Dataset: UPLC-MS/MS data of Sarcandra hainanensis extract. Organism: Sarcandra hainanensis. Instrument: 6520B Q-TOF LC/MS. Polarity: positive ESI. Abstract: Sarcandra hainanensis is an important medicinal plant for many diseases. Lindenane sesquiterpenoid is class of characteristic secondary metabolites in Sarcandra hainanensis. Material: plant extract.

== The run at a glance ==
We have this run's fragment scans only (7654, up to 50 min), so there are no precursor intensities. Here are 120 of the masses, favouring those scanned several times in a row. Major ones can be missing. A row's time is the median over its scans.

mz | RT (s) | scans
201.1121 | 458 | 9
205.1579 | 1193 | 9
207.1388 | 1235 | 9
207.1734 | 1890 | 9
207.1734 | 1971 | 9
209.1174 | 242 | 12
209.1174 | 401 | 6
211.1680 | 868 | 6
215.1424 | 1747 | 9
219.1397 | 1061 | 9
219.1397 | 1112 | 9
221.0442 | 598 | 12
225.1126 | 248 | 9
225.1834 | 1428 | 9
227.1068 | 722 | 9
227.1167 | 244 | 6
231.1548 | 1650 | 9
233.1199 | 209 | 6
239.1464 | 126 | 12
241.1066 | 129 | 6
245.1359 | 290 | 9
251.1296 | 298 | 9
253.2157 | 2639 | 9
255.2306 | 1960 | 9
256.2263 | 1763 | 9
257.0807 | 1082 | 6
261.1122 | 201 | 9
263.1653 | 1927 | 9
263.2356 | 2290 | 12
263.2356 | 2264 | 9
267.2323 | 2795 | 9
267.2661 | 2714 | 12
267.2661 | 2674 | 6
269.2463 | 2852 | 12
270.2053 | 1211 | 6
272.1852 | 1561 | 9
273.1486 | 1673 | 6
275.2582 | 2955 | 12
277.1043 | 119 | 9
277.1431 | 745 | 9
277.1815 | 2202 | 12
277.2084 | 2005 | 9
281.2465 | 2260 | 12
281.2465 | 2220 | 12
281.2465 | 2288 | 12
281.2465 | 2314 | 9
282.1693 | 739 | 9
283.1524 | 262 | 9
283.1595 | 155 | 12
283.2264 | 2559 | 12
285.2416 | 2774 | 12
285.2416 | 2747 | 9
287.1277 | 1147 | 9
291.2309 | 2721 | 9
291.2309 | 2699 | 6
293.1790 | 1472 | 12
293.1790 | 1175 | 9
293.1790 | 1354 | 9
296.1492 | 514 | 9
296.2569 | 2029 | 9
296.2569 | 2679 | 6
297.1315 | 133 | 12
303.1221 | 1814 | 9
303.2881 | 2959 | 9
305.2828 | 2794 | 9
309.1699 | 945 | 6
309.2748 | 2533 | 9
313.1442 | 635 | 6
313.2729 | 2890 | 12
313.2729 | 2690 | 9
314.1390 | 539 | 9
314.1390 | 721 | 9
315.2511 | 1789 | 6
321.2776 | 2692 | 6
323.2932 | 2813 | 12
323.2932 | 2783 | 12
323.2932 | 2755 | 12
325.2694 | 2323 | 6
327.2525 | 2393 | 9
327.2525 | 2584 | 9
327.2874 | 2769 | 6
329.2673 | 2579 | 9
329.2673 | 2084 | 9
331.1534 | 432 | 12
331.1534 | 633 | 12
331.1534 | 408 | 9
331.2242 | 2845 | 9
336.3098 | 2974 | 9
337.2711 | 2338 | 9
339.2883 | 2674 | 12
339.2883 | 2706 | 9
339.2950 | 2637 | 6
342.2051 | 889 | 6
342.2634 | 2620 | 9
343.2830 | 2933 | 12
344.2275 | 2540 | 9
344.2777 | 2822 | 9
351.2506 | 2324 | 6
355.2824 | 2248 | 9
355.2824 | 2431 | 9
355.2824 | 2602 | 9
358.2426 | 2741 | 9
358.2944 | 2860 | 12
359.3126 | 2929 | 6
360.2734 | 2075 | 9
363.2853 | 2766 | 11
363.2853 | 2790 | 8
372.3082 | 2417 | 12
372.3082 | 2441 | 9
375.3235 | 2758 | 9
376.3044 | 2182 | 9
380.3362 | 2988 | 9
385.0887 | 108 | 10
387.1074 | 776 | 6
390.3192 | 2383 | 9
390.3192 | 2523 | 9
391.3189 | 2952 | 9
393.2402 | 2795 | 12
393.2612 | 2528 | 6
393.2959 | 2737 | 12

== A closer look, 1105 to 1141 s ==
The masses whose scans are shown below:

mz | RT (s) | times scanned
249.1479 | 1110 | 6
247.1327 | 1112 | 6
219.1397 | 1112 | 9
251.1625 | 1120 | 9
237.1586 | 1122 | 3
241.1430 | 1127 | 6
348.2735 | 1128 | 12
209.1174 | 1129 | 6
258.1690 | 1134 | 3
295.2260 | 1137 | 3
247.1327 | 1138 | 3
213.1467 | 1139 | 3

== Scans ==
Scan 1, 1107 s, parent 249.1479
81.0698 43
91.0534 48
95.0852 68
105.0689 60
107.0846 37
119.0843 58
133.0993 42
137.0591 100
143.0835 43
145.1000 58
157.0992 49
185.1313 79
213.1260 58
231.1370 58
The ion is C15H21O3+.
Peak assignments:
- m/z 81.0698 C6H9+
- m/z 91.0534 C7H7+
- m/z 95.0852 C7H11+
- m/z 105.0689 C8H9+
- m/z 107.0846 C8H11+
- m/z 119.0843 C9H11+
- m/z 137.0591 C8H9O2+
- m/z 143.0835 C11H11+
- m/z 157.0992 C12H13+
- m/z 185.1313 C14H17+
- m/z 213.1260 C15H17O+
- m/z 231.1370 C15H19O2+

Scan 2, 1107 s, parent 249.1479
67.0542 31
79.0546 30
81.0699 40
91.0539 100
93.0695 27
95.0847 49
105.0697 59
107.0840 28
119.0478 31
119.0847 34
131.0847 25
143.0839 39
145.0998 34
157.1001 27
C15H21O3+; most likely C15H20O3 as [M+H]+. No structure assigned. Class: Prenol lipids.
Peak assignments:
- m/z 67.0542 C5H7+
- m/z 79.0546 C6H7+
- m/z 81.0699 C6H9+
- m/z 91.0539 C7H7+
- m/z 93.0695 C7H9+
- m/z 95.0847 C7H11+
- m/z 105.0697 C8H9+
- m/z 107.0840 C8H11+
- m/z 119.0478 C8H7O+
- m/z 119.0847 C9H11+
- m/z 143.0839 C11H11+
- m/z 157.1001 C12H13+

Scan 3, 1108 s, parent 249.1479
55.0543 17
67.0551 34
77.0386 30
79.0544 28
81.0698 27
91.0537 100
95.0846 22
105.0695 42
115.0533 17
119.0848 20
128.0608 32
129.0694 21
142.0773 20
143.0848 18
C15H21O3+; most likely C15H20O3 as [M+H]+. No structure assigned. Class: Prenol lipids.
Peak assignments:
- m/z 55.0543 C4H7+
- m/z 67.0551 C5H7+
- m/z 77.0386 C6H5+
- m/z 79.0544 C6H7+
- m/z 81.0698 C6H9+
- m/z 91.0537 C7H7+
- m/z 95.0846 C7H11+
- m/z 105.0695 C8H9+
- m/z 115.0533 C9H7+
- m/z 119.0848 C9H11+
- m/z 143.0848 C11H11+

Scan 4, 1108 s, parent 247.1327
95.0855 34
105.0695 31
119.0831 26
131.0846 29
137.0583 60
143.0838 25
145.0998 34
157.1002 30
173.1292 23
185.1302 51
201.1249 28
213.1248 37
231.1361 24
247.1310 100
Level 3: related to the [M+H]+ ion of parthenolide, C=C1C(=O)OC2C1CCC(C)=CCCC1(C)OC21, with -H2 (-2.0157 Da). Formula C15H18O3, [M+H]+. The link is tentative.
Peak assignments:
- m/z 95.0855 C7H11+
- m/z 105.0695 C8H9+
- m/z 137.0583 C8H9O2+
- m/z 143.0838 C11H11+
- m/z 157.1002 C12H13+
- m/z 185.1302 C14H17+
- m/z 201.1249 C14H17O+
- m/z 247.1310 C15H19O3+ (precursor)

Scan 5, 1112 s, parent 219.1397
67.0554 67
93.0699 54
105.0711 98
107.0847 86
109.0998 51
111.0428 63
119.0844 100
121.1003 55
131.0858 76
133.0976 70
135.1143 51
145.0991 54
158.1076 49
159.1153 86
Small ions: 93.0699 C7H9+, 67.0554 C5H7+.

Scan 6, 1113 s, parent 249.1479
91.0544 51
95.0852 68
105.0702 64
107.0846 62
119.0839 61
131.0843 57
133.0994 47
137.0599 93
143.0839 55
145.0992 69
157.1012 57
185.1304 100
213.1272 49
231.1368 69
The ion is C15H21O3+.
Peak assignments:
- m/z 91.0544 C7H7+
- m/z 95.0852 C7H11+
- m/z 105.0702 C8H9+
- m/z 107.0846 C8H11+
- m/z 119.0839 C9H11+
- m/z 137.0599 C8H9O2+
- m/z 143.0839 C11H11+
- m/z 157.1012 C12H13+
- m/z 185.1304 C14H17+
- m/z 213.1272 C15H17O+
- m/z 231.1368 C15H19O2+

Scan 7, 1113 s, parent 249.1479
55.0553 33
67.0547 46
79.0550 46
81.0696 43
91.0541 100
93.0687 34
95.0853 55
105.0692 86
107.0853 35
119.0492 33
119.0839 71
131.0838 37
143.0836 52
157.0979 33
C15H21O3+; most likely C15H20O3 as [M+H]+. No structure assigned. Class: Prenol lipids.
Peak assignments:
- m/z 55.0553 C4H7+
- m/z 67.0547 C5H7+
- m/z 79.0550 C6H7+
- m/z 81.0696 C6H9+
- m/z 91.0541 C7H7+
- m/z 93.0687 C7H9+
- m/z 95.0853 C7H11+
- m/z 105.0692 C8H9+
- m/z 107.0853 C8H11+
- m/z 119.0492 C8H7O+
- m/z 119.0839 C9H11+
- m/z 143.0836 C11H11+

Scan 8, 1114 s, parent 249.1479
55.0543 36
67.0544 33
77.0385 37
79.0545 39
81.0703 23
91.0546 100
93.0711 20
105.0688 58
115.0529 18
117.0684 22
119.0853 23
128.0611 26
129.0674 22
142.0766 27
C15H21O3+; most likely C15H20O3 as [M+H]+. No structure assigned.
Peak assignments:
- m/z 55.0543 C4H7+
- m/z 67.0544 C5H7+
- m/z 77.0385 C6H5+
- m/z 79.0545 C6H7+
- m/z 81.0703 C6H9+
- m/z 91.0546 C7H7+
- m/z 105.0688 C8H9+
- m/z 115.0529 C9H7+
- m/z 117.0684 C9H9+
- m/z 119.0853 C9H11+

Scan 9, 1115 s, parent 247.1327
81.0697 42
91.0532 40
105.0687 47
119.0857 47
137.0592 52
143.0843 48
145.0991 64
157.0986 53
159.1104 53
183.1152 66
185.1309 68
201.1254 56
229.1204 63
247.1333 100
Level 3: related to the [M+H]+ ion of parthenolide, C=C1C(=O)OC2C1CCC(C)=CCCC1(C)OC21, with -H2 (-2.0157 Da). Ion C15H19O3+, neutral C15H18O3. Treat the relationship as a lead only.
Peak assignments:
- m/z 81.0697 C6H9+
- m/z 91.0532 C7H7+
- m/z 105.0687 C8H9+
- m/z 119.0857 C9H11+
- m/z 137.0592 C8H9O2+
- m/z 143.0843 C11H11+
- m/z 183.1152 C14H15+
- m/z 185.1309 C14H17+
- m/z 201.1254 C14H17O+
- m/z 229.1204 C15H17O2+
- m/z 247.1333 C15H19O3+ (precursor)

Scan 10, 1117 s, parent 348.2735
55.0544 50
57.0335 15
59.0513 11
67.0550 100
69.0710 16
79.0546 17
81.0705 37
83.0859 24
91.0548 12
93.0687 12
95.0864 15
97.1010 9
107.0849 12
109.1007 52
C18H38NO5+; most likely C18H34O5 as [M+NH4]+. No structure assigned.
Peak assignments:
- m/z 55.0544 C4H7+
- m/z 57.0335 C3H5O+
- m/z 67.0550 C5H7+
- m/z 69.0710 C5H9+
- m/z 79.0546 C6H7+
- m/z 81.0705 C6H9+
- m/z 83.0859 C6H11+
- m/z 91.0548 C7H7+
- m/z 93.0687 C7H9+
- m/z 95.0864 C7H11+
- m/z 97.1010 C7H13+
- m/z 107.0849 C8H11+
- m/z 109.1007 C8H13+

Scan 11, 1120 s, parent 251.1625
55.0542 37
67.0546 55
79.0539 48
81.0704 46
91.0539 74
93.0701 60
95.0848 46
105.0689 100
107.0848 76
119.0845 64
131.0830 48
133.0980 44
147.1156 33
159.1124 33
C15H23O3+; most likely C15H22O3 as [M+H]+. No structure assigned.
Peak assignments:
- m/z 55.0542 C4H7+
- m/z 67.0546 C5H7+
- m/z 79.0539 C6H7+
- m/z 81.0704 C6H9+
- m/z 91.0539 C7H7+
- m/z 93.0701 C7H9+
- m/z 95.0848 C7H11+
- m/z 105.0689 C8H9+
- m/z 107.0848 C8H11+
- m/z 119.0845 C9H11+
- m/z 147.1156 C11H15+

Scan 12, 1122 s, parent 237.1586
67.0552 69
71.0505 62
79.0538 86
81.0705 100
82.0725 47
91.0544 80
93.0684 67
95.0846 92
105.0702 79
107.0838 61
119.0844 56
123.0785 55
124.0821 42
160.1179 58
The ion at 119.0844 would be the monomer if this is a proton-bound dimer. Small ions: 105.0702 C8H9+, 91.0544 C7H7+, 81.0705 C6H9+, 79.0538 C6H7+, 67.0552 C5H7+. Candidate ion formulas, none certain: C13H21N2O2+ 0.43.

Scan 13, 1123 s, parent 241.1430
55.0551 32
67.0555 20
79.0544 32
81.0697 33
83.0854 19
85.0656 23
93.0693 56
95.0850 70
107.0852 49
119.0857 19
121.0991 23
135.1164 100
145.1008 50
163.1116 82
C13H21O4+; most likely C13H20O4 as [M+H]+. No structure assigned.
Peak assignments:
- m/z 55.0551 C4H7+
- m/z 79.0544 C6H7+
- m/z 81.0697 C6H9+
- m/z 83.0854 C6H11+
- m/z 85.0656 C5H9O+
- m/z 93.0693 C7H9+
- m/z 95.0850 C7H11+
- m/z 107.0852 C8H11+
- m/z 119.0857 C9H11+
- m/z 135.1164 C10H15+
- m/z 163.1116 C11H15O+

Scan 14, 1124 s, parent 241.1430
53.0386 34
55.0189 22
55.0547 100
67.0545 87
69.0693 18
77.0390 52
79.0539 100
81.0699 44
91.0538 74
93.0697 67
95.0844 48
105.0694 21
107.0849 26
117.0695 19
Ion formula probably C13H21O4+.
Peak assignments:
- m/z 53.0386 C4H5+
- m/z 55.0189 C3H3O+
- m/z 55.0547 C4H7+
- m/z 67.0545 C5H7+
- m/z 69.0693 C5H9+
- m/z 77.0390 C6H5+
- m/z 79.0539 C6H7+
- m/z 81.0699 C6H9+
- m/z 91.0538 C7H7+
- m/z 93.0697 C7H9+
- m/z 95.0844 C7H11+
- m/z 105.0694 C8H9+
- m/z 107.0849 C8H11+
- m/z 117.0695 C9H9+

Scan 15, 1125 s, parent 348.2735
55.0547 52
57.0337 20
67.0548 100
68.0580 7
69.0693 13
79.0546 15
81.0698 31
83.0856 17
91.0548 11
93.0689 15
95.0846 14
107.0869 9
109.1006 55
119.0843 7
C18H38NO5+; most likely C18H34O5 as [M+NH4]+. No structure assigned.
Peak assignments:
- m/z 55.0547 C4H7+
- m/z 57.0337 C3H5O+
- m/z 67.0548 C5H7+
- m/z 69.0693 C5H9+
- m/z 79.0546 C6H7+
- m/z 81.0698 C6H9+
- m/z 83.0856 C6H11+
- m/z 91.0548 C7H7+
- m/z 93.0689 C7H9+
- m/z 95.0846 C7H11+
- m/z 109.1006 C8H13+
- m/z 119.0843 C9H11+

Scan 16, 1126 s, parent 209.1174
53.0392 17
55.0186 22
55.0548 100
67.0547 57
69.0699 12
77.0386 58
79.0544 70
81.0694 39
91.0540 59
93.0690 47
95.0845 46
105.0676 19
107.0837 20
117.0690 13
The ion is C12H17O3+.
Peak assignments:
- m/z 53.0392 C4H5+
- m/z 55.0186 C3H3O+
- m/z 55.0548 C4H7+
- m/z 67.0547 C5H7+
- m/z 69.0699 C5H9+
- m/z 77.0386 C6H5+
- m/z 79.0544 C6H7+
- m/z 81.0694 C6H9+
- m/z 91.0540 C7H7+
- m/z 93.0690 C7H9+
- m/z 95.0845 C7H11+
- m/z 107.0837 C8H11+
- m/z 117.0690 C9H9+

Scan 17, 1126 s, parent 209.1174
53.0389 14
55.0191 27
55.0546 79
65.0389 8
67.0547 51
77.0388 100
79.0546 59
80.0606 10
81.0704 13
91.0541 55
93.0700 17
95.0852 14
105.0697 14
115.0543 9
The ion is C12H17O3+.
Peak assignments:
- m/z 53.0389 C4H5+
- m/z 55.0191 C3H3O+
- m/z 55.0546 C4H7+
- m/z 65.0389 C5H5+
- m/z 67.0547 C5H7+
- m/z 77.0388 C6H5+
- m/z 79.0546 C6H7+
- m/z 81.0704 C6H9+
- m/z 91.0541 C7H7+
- m/z 93.0700 C7H9+
- m/z 95.0852 C7H11+
- m/z 105.0697 C8H9+
- m/z 115.0543 C9H7+

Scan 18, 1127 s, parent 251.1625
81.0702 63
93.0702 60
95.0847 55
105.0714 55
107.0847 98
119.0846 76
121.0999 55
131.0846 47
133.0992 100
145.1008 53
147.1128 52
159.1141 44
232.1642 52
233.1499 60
C15H23O3+; most likely C15H22O3 as [M+H]+. No structure assigned.
Peak assignments:
- m/z 81.0702 C6H9+
- m/z 93.0702 C7H9+
- m/z 95.0847 C7H11+
- m/z 107.0847 C8H11+
- m/z 119.0846 C9H11+

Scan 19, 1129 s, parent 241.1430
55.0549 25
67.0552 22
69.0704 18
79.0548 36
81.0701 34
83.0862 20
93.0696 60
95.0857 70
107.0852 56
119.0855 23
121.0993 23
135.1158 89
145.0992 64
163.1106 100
C13H21O4+; most likely C13H20O4 as [M+H]+. No structure assigned.
Peak assignments:
- m/z 55.0549 C4H7+
- m/z 67.0552 C5H7+
- m/z 69.0704 C5H9+
- m/z 79.0548 C6H7+
- m/z 81.0701 C6H9+
- m/z 83.0862 C6H11+
- m/z 93.0696 C7H9+
- m/z 95.0857 C7H11+
- m/z 107.0852 C8H11+
- m/z 119.0855 C9H11+
- m/z 135.1158 C10H15+
- m/z 163.1106 C11H15O+

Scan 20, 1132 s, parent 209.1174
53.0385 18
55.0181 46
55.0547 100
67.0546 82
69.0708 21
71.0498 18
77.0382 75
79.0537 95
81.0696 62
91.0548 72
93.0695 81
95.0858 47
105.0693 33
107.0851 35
The ion is C12H17O3+.
Peak assignments:
- m/z 53.0385 C4H5+
- m/z 55.0181 C3H3O+
- m/z 55.0547 C4H7+
- m/z 67.0546 C5H7+
- m/z 69.0708 C5H9+
- m/z 71.0498 C4H7O+
- m/z 77.0382 C6H5+
- m/z 79.0537 C6H7+
- m/z 81.0696 C6H9+
- m/z 91.0548 C7H7+
- m/z 93.0695 C7H9+
- m/z 95.0858 C7H11+
- m/z 105.0693 C8H9+
- m/z 107.0851 C8H11+

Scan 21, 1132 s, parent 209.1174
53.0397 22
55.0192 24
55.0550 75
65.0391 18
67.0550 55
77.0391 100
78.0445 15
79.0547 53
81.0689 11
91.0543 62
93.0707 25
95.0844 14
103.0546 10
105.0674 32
The ion is C12H17O3+.
Peak assignments:
- m/z 53.0397 C4H5+
- m/z 55.0550 C4H7+
- m/z 65.0391 C5H5+
- m/z 67.0550 C5H7+
- m/z 77.0391 C6H5+
- m/z 79.0547 C6H7+
- m/z 81.0689 C6H9+
- m/z 91.0543 C7H7+
- m/z 93.0707 C7H9+
- m/z 95.0844 C7H11+
- m/z 103.0546 C8H7+

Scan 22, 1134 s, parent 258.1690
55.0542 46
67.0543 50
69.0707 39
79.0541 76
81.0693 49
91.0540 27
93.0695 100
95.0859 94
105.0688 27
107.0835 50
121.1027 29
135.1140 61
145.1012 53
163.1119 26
The ion is C13H24NO4+.
Peak assignments:
- m/z 55.0542 C4H7+
- m/z 67.0543 C5H7+
- m/z 69.0707 C5H9+
- m/z 79.0541 C6H7+
- m/z 81.0693 C6H9+
- m/z 91.0540 C7H7+
- m/z 93.0695 C7H9+
- m/z 95.0859 C7H11+
- m/z 105.0688 C8H9+
- m/z 107.0835 C8H11+
- m/z 163.1119 C11H15O+

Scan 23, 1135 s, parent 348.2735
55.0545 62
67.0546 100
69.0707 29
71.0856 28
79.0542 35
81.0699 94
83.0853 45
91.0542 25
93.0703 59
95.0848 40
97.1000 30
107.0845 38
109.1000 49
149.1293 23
C18H38NO5+; most likely C18H34O5 as [M+NH4]+. No structure assigned.
Peak assignments:
- m/z 55.0545 C4H7+
- m/z 67.0546 C5H7+
- m/z 69.0707 C5H9+
- m/z 71.0856 C5H11+
- m/z 79.0542 C6H7+
- m/z 81.0699 C6H9+
- m/z 83.0853 C6H11+
- m/z 91.0542 C7H7+
- m/z 93.0703 C7H9+
- m/z 95.0848 C7H11+
- m/z 97.1000 C7H13+
- m/z 107.0845 C8H11+
- m/z 109.1000 C8H13+

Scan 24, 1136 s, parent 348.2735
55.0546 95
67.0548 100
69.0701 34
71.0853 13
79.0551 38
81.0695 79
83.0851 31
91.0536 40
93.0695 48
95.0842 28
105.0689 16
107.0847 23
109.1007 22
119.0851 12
C18H38NO5+; most likely C18H34O5 as [M+NH4]+. No structure assigned.
Peak assignments:
- m/z 55.0546 C4H7+
- m/z 67.0548 C5H7+
- m/z 69.0701 C5H9+
- m/z 71.0853 C5H11+
- m/z 79.0551 C6H7+
- m/z 81.0695 C6H9+
- m/z 83.0851 C6H11+
- m/z 91.0536 C7H7+
- m/z 93.0695 C7H9+
- m/z 95.0842 C7H11+
- m/z 105.0689 C8H9+
- m/z 107.0847 C8H11+
- m/z 109.1007 C8H13+
- m/z 119.0851 C9H11+

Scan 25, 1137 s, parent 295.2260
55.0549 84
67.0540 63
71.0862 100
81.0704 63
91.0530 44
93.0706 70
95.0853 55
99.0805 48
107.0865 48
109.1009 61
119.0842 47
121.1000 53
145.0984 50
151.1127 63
The ion is C18H31O3+.
Peak assignments:
- m/z 55.0549 C4H7+
- m/z 67.0540 C5H7+
- m/z 71.0862 C5H11+
- m/z 81.0704 C6H9+
- m/z 91.0530 C7H7+
- m/z 93.0706 C7H9+
- m/z 95.0853 C7H11+
- m/z 99.0805 C6H11O+
- m/z 107.0865 C8H11+
- m/z 109.1009 C8H13+
- m/z 119.0842 C9H11+

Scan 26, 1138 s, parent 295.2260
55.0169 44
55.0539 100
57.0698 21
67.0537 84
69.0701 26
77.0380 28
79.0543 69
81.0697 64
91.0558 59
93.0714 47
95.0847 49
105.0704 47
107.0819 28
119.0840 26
The ion is C18H31O3+.
Peak assignments:
- m/z 55.0169 C3H3O+
- m/z 55.0539 C4H7+
- m/z 57.0698 C4H9+
- m/z 67.0537 C5H7+
- m/z 69.0701 C5H9+
- m/z 77.0380 C6H5+
- m/z 79.0543 C6H7+
- m/z 81.0697 C6H9+
- m/z 95.0847 C7H11+
- m/z 105.0704 C8H9+
- m/z 119.0840 C9H11+

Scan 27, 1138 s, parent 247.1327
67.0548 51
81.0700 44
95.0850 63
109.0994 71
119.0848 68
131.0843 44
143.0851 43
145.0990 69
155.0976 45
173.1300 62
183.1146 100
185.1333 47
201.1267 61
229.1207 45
The ion is C15H19O3+. Class: Prenol lipids.
Peak assignments:
- m/z 67.0548 C5H7+
- m/z 81.0700 C6H9+
- m/z 95.0850 C7H11+
- m/z 109.0994 C8H13+
- m/z 119.0848 C9H11+
- m/z 143.0851 C11H11+
- m/z 173.1300 C13H17+
- m/z 183.1146 C14H15+
- m/z 185.1333 C14H17+
- m/z 201.1267 C14H17O+
- m/z 229.1207 C15H17O2+

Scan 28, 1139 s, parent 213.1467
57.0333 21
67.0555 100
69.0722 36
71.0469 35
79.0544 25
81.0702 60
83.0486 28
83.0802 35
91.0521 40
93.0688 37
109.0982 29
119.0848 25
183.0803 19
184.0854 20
The ion is C12H21O3+. Much of the strong signal is not assigned to this ion.

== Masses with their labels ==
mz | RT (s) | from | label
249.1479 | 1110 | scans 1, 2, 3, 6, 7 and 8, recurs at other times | probably C15H20O3 [M+H]+ (perhaps background, or a peak's tail)
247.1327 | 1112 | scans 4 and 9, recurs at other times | probably C15H18O3 [M+H]+ (perhaps background, or a peak's tail)
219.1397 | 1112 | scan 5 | unknown
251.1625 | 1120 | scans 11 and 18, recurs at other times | probably C15H22O3 [M+H]+ (perhaps background, or a peak's tail)
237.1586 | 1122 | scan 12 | unknown
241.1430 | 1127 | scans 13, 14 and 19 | probably C13H20O4 [M+H]+
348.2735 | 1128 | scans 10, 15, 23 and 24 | probably C18H34O5 [M+NH4]+
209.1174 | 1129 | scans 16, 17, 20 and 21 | C12H17O3+
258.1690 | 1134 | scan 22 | C13H24NO4+
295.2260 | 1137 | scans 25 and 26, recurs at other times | C18H31O3+ (perhaps background, or a peak's tail)
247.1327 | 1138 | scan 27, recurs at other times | C15H19O3+ (perhaps background, or a peak's tail)
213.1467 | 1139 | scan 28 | probably C12H21O3+ (the spectrum may be mixed)